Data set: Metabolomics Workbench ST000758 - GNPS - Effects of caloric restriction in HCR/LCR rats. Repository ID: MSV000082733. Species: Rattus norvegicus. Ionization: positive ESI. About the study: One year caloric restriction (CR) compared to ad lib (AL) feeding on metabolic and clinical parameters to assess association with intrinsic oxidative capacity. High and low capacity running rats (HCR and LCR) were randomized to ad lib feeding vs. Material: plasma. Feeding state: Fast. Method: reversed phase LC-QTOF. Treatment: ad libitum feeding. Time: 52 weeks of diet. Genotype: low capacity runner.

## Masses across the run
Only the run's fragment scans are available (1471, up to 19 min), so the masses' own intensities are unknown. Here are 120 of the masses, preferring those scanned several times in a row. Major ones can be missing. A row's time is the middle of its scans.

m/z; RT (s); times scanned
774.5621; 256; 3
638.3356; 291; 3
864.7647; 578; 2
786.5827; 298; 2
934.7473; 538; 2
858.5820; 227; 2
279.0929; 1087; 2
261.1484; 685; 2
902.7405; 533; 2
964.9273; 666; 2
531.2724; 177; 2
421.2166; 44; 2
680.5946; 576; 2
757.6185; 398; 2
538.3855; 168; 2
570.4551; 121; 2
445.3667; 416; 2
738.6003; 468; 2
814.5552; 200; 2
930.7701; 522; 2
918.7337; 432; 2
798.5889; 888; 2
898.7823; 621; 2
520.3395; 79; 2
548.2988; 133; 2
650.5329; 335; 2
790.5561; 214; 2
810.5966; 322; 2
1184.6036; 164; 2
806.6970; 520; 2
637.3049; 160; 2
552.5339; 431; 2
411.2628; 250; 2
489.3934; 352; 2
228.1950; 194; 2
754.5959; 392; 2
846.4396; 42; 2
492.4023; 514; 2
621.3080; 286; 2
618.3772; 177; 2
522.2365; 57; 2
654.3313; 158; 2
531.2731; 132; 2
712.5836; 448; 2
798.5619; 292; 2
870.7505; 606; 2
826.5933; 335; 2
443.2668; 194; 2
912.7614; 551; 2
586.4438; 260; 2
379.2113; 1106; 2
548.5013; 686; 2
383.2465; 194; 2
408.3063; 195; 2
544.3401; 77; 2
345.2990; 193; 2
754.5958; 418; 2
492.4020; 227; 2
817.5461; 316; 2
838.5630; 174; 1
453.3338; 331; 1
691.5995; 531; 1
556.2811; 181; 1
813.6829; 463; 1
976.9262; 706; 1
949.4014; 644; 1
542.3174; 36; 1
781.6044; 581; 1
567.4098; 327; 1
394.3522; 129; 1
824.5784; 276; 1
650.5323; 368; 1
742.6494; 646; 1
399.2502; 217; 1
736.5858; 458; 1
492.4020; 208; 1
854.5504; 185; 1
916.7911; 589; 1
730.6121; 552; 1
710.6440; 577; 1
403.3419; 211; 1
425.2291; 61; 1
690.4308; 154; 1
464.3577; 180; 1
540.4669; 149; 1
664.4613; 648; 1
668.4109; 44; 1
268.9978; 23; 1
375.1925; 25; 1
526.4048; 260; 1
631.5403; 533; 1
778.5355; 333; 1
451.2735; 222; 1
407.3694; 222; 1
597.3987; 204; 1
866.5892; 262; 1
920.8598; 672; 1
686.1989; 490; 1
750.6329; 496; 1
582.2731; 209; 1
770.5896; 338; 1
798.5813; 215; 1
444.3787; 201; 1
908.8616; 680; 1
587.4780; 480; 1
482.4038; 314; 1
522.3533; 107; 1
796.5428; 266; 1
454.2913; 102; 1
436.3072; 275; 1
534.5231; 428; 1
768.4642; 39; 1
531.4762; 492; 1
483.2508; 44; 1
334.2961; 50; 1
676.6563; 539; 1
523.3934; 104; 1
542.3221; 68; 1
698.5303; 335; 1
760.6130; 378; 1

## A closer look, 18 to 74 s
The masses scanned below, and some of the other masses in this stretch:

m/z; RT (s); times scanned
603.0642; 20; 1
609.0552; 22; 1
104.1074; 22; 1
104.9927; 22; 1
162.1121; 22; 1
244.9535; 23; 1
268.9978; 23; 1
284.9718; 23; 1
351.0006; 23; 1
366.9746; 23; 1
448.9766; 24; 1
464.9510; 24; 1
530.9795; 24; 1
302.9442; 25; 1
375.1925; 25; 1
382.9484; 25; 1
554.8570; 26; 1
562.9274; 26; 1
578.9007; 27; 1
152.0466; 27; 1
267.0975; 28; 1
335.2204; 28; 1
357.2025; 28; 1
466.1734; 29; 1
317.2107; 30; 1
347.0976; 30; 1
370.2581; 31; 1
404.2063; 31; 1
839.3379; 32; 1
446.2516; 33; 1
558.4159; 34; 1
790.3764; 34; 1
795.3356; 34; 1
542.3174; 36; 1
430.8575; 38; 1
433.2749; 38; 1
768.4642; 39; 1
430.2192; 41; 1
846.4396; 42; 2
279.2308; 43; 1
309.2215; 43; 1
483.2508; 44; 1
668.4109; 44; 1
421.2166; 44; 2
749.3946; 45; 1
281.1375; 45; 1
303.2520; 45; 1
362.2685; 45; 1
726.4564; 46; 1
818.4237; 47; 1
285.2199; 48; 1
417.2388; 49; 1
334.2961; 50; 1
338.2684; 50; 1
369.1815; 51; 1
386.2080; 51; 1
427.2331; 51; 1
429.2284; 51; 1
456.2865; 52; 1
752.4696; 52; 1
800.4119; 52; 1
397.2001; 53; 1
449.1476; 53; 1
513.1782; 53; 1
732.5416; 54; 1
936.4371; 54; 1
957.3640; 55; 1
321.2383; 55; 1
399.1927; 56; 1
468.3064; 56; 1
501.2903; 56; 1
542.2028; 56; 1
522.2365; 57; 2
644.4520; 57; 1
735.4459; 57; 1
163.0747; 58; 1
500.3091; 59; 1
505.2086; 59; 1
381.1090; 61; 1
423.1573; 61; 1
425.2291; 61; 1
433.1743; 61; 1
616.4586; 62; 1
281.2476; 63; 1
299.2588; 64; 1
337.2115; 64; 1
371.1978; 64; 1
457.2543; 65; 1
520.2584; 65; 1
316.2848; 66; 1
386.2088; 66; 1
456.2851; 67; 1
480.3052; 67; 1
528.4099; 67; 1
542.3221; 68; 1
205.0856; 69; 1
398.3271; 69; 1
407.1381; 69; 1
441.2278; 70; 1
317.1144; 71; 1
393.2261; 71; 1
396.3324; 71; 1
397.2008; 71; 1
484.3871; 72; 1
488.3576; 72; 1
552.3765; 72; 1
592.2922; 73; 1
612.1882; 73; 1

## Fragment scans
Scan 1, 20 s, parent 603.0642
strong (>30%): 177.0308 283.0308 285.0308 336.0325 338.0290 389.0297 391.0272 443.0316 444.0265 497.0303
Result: Likely inorganic or metal-containing ion. A better scan would help confirm this. Estimated probability 0.77.

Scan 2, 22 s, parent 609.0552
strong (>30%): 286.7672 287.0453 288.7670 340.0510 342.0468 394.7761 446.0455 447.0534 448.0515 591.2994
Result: Likely inorganic or metal-containing ion. A better scan would help confirm this. Estimated probability 0.78.

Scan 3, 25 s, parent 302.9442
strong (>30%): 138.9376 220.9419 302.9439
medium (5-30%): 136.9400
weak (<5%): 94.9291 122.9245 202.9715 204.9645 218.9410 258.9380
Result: Likely inorganic or metal-containing ion. Estimated probability 0.80.

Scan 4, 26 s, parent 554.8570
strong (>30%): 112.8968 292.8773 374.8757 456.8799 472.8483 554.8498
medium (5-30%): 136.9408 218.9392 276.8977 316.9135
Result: Likely inorganic or metal-containing ion. Estimated probability 0.80.

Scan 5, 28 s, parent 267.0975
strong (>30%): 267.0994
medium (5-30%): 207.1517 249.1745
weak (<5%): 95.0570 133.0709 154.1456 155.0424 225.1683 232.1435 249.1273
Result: No annotation.

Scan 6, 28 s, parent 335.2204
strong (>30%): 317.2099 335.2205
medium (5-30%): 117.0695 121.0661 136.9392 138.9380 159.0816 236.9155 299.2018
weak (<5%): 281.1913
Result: Best ion formula, uncertain: C20H31O4+. Estimated probability 0.65.
Annotated peaks: 117.0695: C9H9+ | 121.0661: C8H9O+ | 159.0816: C11H11O+ | 281.1913: C20H25O+ loss of 3 H2O | 299.2018: C20H27O2+ loss of 2 H2O | 317.2099: C20H29O3+ loss of H2O | 335.2205: C20H31O4+ (precursor)

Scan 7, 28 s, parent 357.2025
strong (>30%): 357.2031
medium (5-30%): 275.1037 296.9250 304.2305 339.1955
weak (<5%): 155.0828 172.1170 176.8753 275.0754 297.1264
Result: Best ion formula, uncertain: C20H30NaO4+.

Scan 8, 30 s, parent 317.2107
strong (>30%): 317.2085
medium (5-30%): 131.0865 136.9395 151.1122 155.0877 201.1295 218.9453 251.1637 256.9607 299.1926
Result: Small ions: 131.0865 C10H11+.

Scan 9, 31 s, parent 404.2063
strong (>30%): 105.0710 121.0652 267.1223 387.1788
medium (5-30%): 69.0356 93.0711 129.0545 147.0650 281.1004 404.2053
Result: Likely formula C22H26O6 ([M+NH4]+, ion C22H30NO6+). Estimated probability 0.99.
Chance of each structure for C22H26O6 [M+NH4]+: Cc1ccc(C2OC3COC(c4ccc(C)cc4)OC3C(C(O)CO)O2)cc1: 0.47 | Cc1cccc(C2OC3COC(c4cccc(C)c4)OC3C(C(O)CO)O2)c1: 0.06 | Cc1ccccc1C1OC2COC(c3ccccc3C)OC2C(C(O)CO)O1: 0.05 | Cc1ccc(C2OCC(C3OC(c4ccc(C)cc4)OC3C(O)CO)O2)cc1: 0.04 | other: 0.38
Annotated peaks: 93.0711: C7H9+ | 105.0710: C8H9+ | 121.0652: C8H9O+ | 129.0545: C6H9O3+ | 147.0650: C6H11O4+ | 267.1223: C14H19O5+ | 281.1004: C14H17O6+ | 387.1788: C22H27O6+ loss of NH3 | 404.2053: C22H30NO6+ (precursor)

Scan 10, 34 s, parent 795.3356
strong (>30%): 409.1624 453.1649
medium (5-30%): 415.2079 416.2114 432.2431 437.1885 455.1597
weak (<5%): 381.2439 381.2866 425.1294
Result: Appears at about the same time as scan 9, and together they fit one molecule, C22H26O6, as [M+NH4]+ there and [2M+Na]+ here. The ion is then C44H52NaO12+.
Annotated peaks: 453.1649: C27H26NaO5+ | 455.1597: C30H24NaO3+

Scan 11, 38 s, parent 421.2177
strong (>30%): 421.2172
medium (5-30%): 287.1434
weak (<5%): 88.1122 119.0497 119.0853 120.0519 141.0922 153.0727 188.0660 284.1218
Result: Small ions: 141.0922 C8H13O2+, 119.0853 C9H11+, 88.1122 C5H14N+.

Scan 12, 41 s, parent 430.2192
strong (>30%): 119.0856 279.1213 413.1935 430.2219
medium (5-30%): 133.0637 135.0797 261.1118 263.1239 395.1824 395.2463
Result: Likely formula C24H28O6 ([M+NH4]+, ion C24H32NO6+). Estimated probability 0.98.
Annotated peaks: 119.0856: C9H11+ | 133.0637: C9H9O+ | 135.0797: C9H11O+ | 261.1118: C15H17O4+ | 279.1213: C15H19O5+ | 413.1935: C24H29O6+ loss of NH3 | 430.2219: C24H32NO6+ (precursor)

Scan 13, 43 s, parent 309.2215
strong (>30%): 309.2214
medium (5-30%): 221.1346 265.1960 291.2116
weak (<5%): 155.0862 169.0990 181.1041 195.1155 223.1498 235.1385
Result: Best ion formula, uncertain: C22H29O+.

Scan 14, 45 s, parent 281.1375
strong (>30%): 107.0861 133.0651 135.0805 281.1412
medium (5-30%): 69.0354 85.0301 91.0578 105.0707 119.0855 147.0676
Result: Neutral losses: C6H10O4 to 135.0805, C6H10O5 to 119.0855. Small ions: 119.0855 C9H11+, 107.0861 C8H11+, 105.0707 C8H9+.

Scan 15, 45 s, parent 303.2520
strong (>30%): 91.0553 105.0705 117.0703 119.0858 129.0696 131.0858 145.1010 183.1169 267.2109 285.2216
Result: Small ions: 91.0553 C7H7+.

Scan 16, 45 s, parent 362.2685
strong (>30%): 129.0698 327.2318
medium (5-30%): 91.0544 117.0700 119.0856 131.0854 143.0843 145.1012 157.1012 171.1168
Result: Best ion formula, uncertain: C22H36NO3+. Estimated probability 0.82.
Annotated peaks: 91.0544: C7H7+ | 117.0700: C9H9+ | 119.0856: C9H11+ | 129.0698: C10H9+ | 131.0854: C10H11+ | 145.1012: C11H13+ | 157.1012: C12H13+ | 171.1168: C13H15+ | 327.2318: C22H31O2+ loss of H2O + NH3

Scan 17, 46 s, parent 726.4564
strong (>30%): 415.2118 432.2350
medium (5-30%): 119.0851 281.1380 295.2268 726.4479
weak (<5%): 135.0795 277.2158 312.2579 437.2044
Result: Small ions: 119.0851 C9H11+. Formula candidates: C42H64NO9+, score 0.14.

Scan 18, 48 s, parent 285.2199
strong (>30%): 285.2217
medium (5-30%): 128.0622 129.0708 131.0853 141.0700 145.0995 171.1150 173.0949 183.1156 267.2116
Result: Composition C20H29O+; not identified further. Estimated probability 1.00.
Annotated peaks: 128.0622: C10H8+• | 129.0708: C10H9+ | 131.0853: C10H11+ | 141.0700: C11H9+ | 173.0949: C12H13O+ | 183.1156: C14H15+ | 267.2116: C20H27+ loss of H2O | 285.2217: C20H29O+ (precursor)

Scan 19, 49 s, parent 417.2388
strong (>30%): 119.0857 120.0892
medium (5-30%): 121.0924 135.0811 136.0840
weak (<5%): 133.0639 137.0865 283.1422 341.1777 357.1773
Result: Small ions: 135.0811 C9H11O+, 119.0857 C9H11+.

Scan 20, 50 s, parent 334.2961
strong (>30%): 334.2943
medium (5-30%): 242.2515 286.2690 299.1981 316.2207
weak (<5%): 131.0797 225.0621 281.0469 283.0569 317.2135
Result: Composition C18H40NO4+; not identified further. A better scan would help confirm this.

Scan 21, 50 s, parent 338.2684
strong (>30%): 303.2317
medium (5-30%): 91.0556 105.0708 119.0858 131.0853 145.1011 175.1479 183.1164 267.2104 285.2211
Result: Composition C20H36NO3+; not identified further. Estimated probability 0.94.
Annotated peaks: 105.0708: C8H9+ | 119.0858: C9H11+ | 131.0853: C10H11+ | 145.1011: C11H13+ | 175.1479: C13H19+ | 183.1164: C14H15+ | 267.2104: C20H27+ | 285.2211: C20H29O+ loss of 2 H2O + NH3 | 303.2317: C20H31O2+ loss of H2O + NH3

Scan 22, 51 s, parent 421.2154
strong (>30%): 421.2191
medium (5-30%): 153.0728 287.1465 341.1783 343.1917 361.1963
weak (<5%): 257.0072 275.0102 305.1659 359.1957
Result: Neutral losses: C2H4O2 to 361.1963. Formula candidates: C22H33N2O4S+, score 0.08.

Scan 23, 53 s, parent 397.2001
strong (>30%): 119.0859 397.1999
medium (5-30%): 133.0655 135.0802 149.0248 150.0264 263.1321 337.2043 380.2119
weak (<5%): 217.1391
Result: Composition C24H29O5+; not identified further. A better scan would help confirm this. Estimated probability 0.94.
Chance of each structure for C24H30O6 [M+H-H2O]+: Dimethyldibenzylidene sorbitol, Cc1ccc(C2OC3COC(c4ccc(C)c(C)c4)OC3C(C(O)CO)O2)cc1C: 0.17 | Cc1ccc(C)c(C2OC3COC(c4cc(C)ccc4C)OC3C(C(O)CO)O2)c1: 0.06 | other: 0.77
Annotated peaks: 119.0859: C9H11+ | 133.0655: C9H9O+ | 135.0802: C9H11O+ | 397.1999: C24H29O5+ (precursor)

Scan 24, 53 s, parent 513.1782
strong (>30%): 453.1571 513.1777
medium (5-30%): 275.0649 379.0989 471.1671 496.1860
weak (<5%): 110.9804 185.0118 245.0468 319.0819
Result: Neutral losses: C2H2O to 471.1671, C2H4O2 to 453.1571.

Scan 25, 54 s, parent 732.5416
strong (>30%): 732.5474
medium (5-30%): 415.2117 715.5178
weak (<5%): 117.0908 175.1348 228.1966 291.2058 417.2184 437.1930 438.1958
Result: Neutral losses: NH3 to 715.5178.

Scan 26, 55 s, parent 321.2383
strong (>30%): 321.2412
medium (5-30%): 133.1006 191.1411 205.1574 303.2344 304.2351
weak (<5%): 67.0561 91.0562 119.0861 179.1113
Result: Best ion formula, uncertain: C18H34NaO3+. Another ion of the same compound would help confirm this.

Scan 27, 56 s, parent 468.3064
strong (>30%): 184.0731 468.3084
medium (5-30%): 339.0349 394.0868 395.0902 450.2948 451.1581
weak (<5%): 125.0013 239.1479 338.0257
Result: lysophosphatidylcholine; LPC 14:0; C22H46NO7P; [M+H]+. The spectrum gives chain length, not branching or attachment site.
Annotated peaks: 184.0731: C5H15NO4P+ | 450.2948: C22H45NO6P+ loss of H2O | 468.3084: C22H47NO7P+ (precursor)

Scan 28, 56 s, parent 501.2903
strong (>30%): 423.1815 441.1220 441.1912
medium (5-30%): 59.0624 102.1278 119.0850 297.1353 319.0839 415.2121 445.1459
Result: Small ions: 102.1278 C6H16N+.

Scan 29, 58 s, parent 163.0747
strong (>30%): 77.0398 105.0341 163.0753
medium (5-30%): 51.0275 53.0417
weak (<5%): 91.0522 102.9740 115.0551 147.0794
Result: Composition C10H11O2+; not identified further. Estimated probability 1.00.
Annotated peaks: 77.0398: C6H5+ loss of C4H6O2 | 105.0341: C7H5O+ loss of C3H6O | 163.0753: C10H11O2+ (precursor)

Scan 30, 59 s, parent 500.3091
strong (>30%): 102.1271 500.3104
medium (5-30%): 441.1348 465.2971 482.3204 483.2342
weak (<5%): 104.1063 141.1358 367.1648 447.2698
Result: Small ions: 104.1063 C5H14NO+, 102.1271 C6H16N+.

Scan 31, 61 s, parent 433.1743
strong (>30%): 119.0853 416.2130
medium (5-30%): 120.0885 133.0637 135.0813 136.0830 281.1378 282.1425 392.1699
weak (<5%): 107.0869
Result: Small ions: 135.0813 C9H11O+, 119.0853 C9H11+.

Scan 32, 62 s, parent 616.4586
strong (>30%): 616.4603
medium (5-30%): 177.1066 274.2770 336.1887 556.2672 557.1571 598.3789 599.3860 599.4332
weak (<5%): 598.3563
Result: Composition C30H66NO11+; not identified further. A better scan would help confirm this.

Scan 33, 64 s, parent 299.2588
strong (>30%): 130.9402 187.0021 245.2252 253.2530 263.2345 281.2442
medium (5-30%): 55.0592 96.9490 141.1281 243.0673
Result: Neutral losses: CH2O2 to 253.2530. Small ions: 141.1281 C9H17O+.

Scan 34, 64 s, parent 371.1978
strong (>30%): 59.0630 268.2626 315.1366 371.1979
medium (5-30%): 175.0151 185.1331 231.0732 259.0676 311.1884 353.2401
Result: Neutral losses: C4H8 to 315.1366.

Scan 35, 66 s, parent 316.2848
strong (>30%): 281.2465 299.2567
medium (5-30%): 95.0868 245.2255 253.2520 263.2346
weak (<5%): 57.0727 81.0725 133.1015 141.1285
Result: Likely formula C18H34O3 ([M+NH4]+, ion C18H38NO3+). Estimated probability 0.98. Class: Fatty Acyls.
Chance of each structure for C18H34O3 [M+NH4]+: 10-Oxooctadecanoic acid, CCCCCCCCC(=O)CCCCCCCCC(=O)O: 0.19 | FA 18:1+1O, CCCCCCCCC1OC1CCCCCCCC(=O)O: 0.13 | 9-Oxooctadecanoic acid, CCCCCCCCCC(=O)CCCCCCCC(=O)O: 0.10 | 8-oxo-octadecanoic acid, CCCCCCCCCCC(=O)CCCCCCC(=O)O: 0.03 | 12-Oxooctadecanoic acid, CCCCCCC(=O)CCCCCCCCCCC(=O)O: 0.03 | other: 0.52
Annotated peaks: 95.0868: C7H11+ | 133.1015: C10H13+ | 141.1285: C9H17O+ | 245.2255: C18H29+ | 253.2520: C17H33O+ loss of CH5NO2 | 281.2465: C18H33O2+ loss of H2O + NH3 | 299.2567: C18H35O3+ loss of NH3

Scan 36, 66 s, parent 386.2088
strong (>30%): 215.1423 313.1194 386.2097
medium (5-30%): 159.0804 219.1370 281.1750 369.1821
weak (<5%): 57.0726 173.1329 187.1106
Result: Neutral losses: NH3 to 369.1821. Formula candidates: C18H32N3O4S+, score 0.50; C21H28N3O4+, score 0.21.

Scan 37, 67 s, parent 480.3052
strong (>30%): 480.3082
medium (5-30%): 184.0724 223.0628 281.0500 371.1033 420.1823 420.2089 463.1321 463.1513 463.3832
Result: Composition C23H47NO7P+; not identified further. A better scan would help confirm this.

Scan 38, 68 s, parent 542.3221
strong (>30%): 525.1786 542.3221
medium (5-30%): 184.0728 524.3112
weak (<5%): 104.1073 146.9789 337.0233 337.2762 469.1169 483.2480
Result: Composition C28H49NO7P+; not identified further.

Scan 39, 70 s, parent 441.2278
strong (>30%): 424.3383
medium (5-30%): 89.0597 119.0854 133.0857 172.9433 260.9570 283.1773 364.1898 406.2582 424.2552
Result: Small ions: 119.0854 C9H11+, 89.0597 C4H9O2+.

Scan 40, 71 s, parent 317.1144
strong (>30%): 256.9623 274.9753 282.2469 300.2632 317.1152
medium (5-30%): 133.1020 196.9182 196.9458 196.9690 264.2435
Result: Small ions: 133.1020 C10H13+.

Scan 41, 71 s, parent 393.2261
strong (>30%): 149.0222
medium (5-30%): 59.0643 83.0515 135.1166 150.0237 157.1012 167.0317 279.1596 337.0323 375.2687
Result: Best ion formula, uncertain: C22H33O6+.

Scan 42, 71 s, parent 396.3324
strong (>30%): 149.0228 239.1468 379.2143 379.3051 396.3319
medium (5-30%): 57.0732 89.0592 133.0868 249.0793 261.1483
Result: Neutral losses: NH3 to 379.3051. Small ions: 89.0592 C4H9O2+.

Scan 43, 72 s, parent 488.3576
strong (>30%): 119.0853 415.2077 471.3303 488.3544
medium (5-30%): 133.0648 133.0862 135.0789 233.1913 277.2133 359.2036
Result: Composition C26H50NO7+; not identified further. A better scan would help confirm this.

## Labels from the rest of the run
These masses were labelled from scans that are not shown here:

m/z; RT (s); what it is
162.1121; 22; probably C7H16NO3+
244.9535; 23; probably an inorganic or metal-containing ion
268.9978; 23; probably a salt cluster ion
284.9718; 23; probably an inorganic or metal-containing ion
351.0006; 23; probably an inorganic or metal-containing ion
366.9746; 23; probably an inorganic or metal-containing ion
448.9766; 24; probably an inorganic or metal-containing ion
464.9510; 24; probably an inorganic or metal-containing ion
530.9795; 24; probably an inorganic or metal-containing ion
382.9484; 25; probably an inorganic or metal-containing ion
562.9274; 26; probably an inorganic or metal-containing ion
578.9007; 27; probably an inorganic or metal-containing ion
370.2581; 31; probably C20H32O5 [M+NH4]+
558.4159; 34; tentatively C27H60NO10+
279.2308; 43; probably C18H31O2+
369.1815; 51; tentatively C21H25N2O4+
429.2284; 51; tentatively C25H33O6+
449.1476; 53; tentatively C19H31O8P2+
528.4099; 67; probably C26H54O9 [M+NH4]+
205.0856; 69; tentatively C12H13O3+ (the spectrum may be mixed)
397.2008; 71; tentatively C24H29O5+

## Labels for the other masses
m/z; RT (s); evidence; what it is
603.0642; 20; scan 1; probably an inorganic or metal-containing ion
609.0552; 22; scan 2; probably an inorganic or metal-containing ion
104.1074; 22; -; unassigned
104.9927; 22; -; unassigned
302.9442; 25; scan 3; probably an inorganic or metal-containing ion
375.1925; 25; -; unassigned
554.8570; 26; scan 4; probably an inorganic or metal-containing ion
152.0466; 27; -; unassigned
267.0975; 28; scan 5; unassigned
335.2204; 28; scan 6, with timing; probably [M+H-H2O]+ of the molecule that gives 370.2581 (C20H32O5)
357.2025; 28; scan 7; tentatively C20H30NaO4+
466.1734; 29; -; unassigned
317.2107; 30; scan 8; unassigned
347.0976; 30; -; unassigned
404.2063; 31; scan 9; probably C22H26O6 [M+NH4]+
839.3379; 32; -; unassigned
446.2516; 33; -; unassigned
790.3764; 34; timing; probably [2M+NH4]+ of the molecule that gives 404.2063 (C22H26O6)
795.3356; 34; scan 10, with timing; probably [2M+Na]+ of the molecule that gives 404.2063 (C22H26O6)
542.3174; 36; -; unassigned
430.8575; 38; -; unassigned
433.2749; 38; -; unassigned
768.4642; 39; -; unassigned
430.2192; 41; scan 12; probably C24H28O6 [M+NH4]+
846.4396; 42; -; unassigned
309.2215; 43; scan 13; tentatively C22H29O+
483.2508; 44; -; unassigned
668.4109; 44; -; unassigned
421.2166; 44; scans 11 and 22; unassigned
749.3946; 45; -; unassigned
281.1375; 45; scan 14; unassigned
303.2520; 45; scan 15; unassigned
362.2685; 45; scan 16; tentatively C22H36NO3+
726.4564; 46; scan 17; unassigned
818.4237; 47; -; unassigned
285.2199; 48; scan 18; C20H29O+
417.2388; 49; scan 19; unassigned
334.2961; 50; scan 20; probably C18H40NO4+
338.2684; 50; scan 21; C20H36NO3+
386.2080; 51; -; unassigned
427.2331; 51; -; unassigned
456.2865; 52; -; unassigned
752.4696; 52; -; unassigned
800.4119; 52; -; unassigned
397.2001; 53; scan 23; probably C24H29O5+
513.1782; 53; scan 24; unassigned
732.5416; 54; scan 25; unassigned
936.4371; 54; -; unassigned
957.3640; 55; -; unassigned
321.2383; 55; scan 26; tentatively C18H34NaO3+
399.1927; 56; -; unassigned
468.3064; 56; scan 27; LPC 14:0, C22H46NO7P [M+H]+
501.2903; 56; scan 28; unassigned
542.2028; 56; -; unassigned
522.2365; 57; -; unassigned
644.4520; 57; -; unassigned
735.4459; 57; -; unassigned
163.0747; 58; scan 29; C10H11O2+
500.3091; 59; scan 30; unassigned
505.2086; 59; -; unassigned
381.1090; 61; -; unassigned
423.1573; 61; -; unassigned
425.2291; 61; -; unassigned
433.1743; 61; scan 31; unassigned
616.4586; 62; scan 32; probably C30H66NO11+
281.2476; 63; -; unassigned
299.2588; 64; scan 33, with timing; probably [M+H]+ of the molecule that gives 316.2848 (C18H34O3)
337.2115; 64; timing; probably [M+K]+ of the molecule that gives 316.2848 (C18H34O3)
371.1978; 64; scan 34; unassigned
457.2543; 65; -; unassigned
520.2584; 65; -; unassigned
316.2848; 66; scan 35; probably C18H34O3 [M+NH4]+
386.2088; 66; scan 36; unassigned
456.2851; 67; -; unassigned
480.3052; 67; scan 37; probably C23H47NO7P+
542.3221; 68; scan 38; probably C28H49NO7P+
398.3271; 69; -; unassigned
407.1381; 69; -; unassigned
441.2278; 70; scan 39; unassigned
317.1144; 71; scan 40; unassigned
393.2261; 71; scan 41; tentatively C22H33O6+
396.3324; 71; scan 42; unassigned
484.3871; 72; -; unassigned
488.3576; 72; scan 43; probably C26H50NO7+
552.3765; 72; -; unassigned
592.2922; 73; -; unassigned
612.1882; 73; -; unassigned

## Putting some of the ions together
- At 31 s, 2 masses probably come from one molecule, C20H32O5: 370.2581 [M+NH4]+ and 335.2204 [M+H-H2O]+.
- At 31 s, 3 masses probably come from one molecule, C22H26O6: 404.2063 [M+NH4]+, 795.3356 [2M+Na]+ and 790.3764 [2M+NH4]+.
- At 66 s, 3 masses probably come from one molecule, C18H34O3: 316.2848 [M+NH4]+, 299.2588 [M+H]+ and 337.2115 [M+K]+.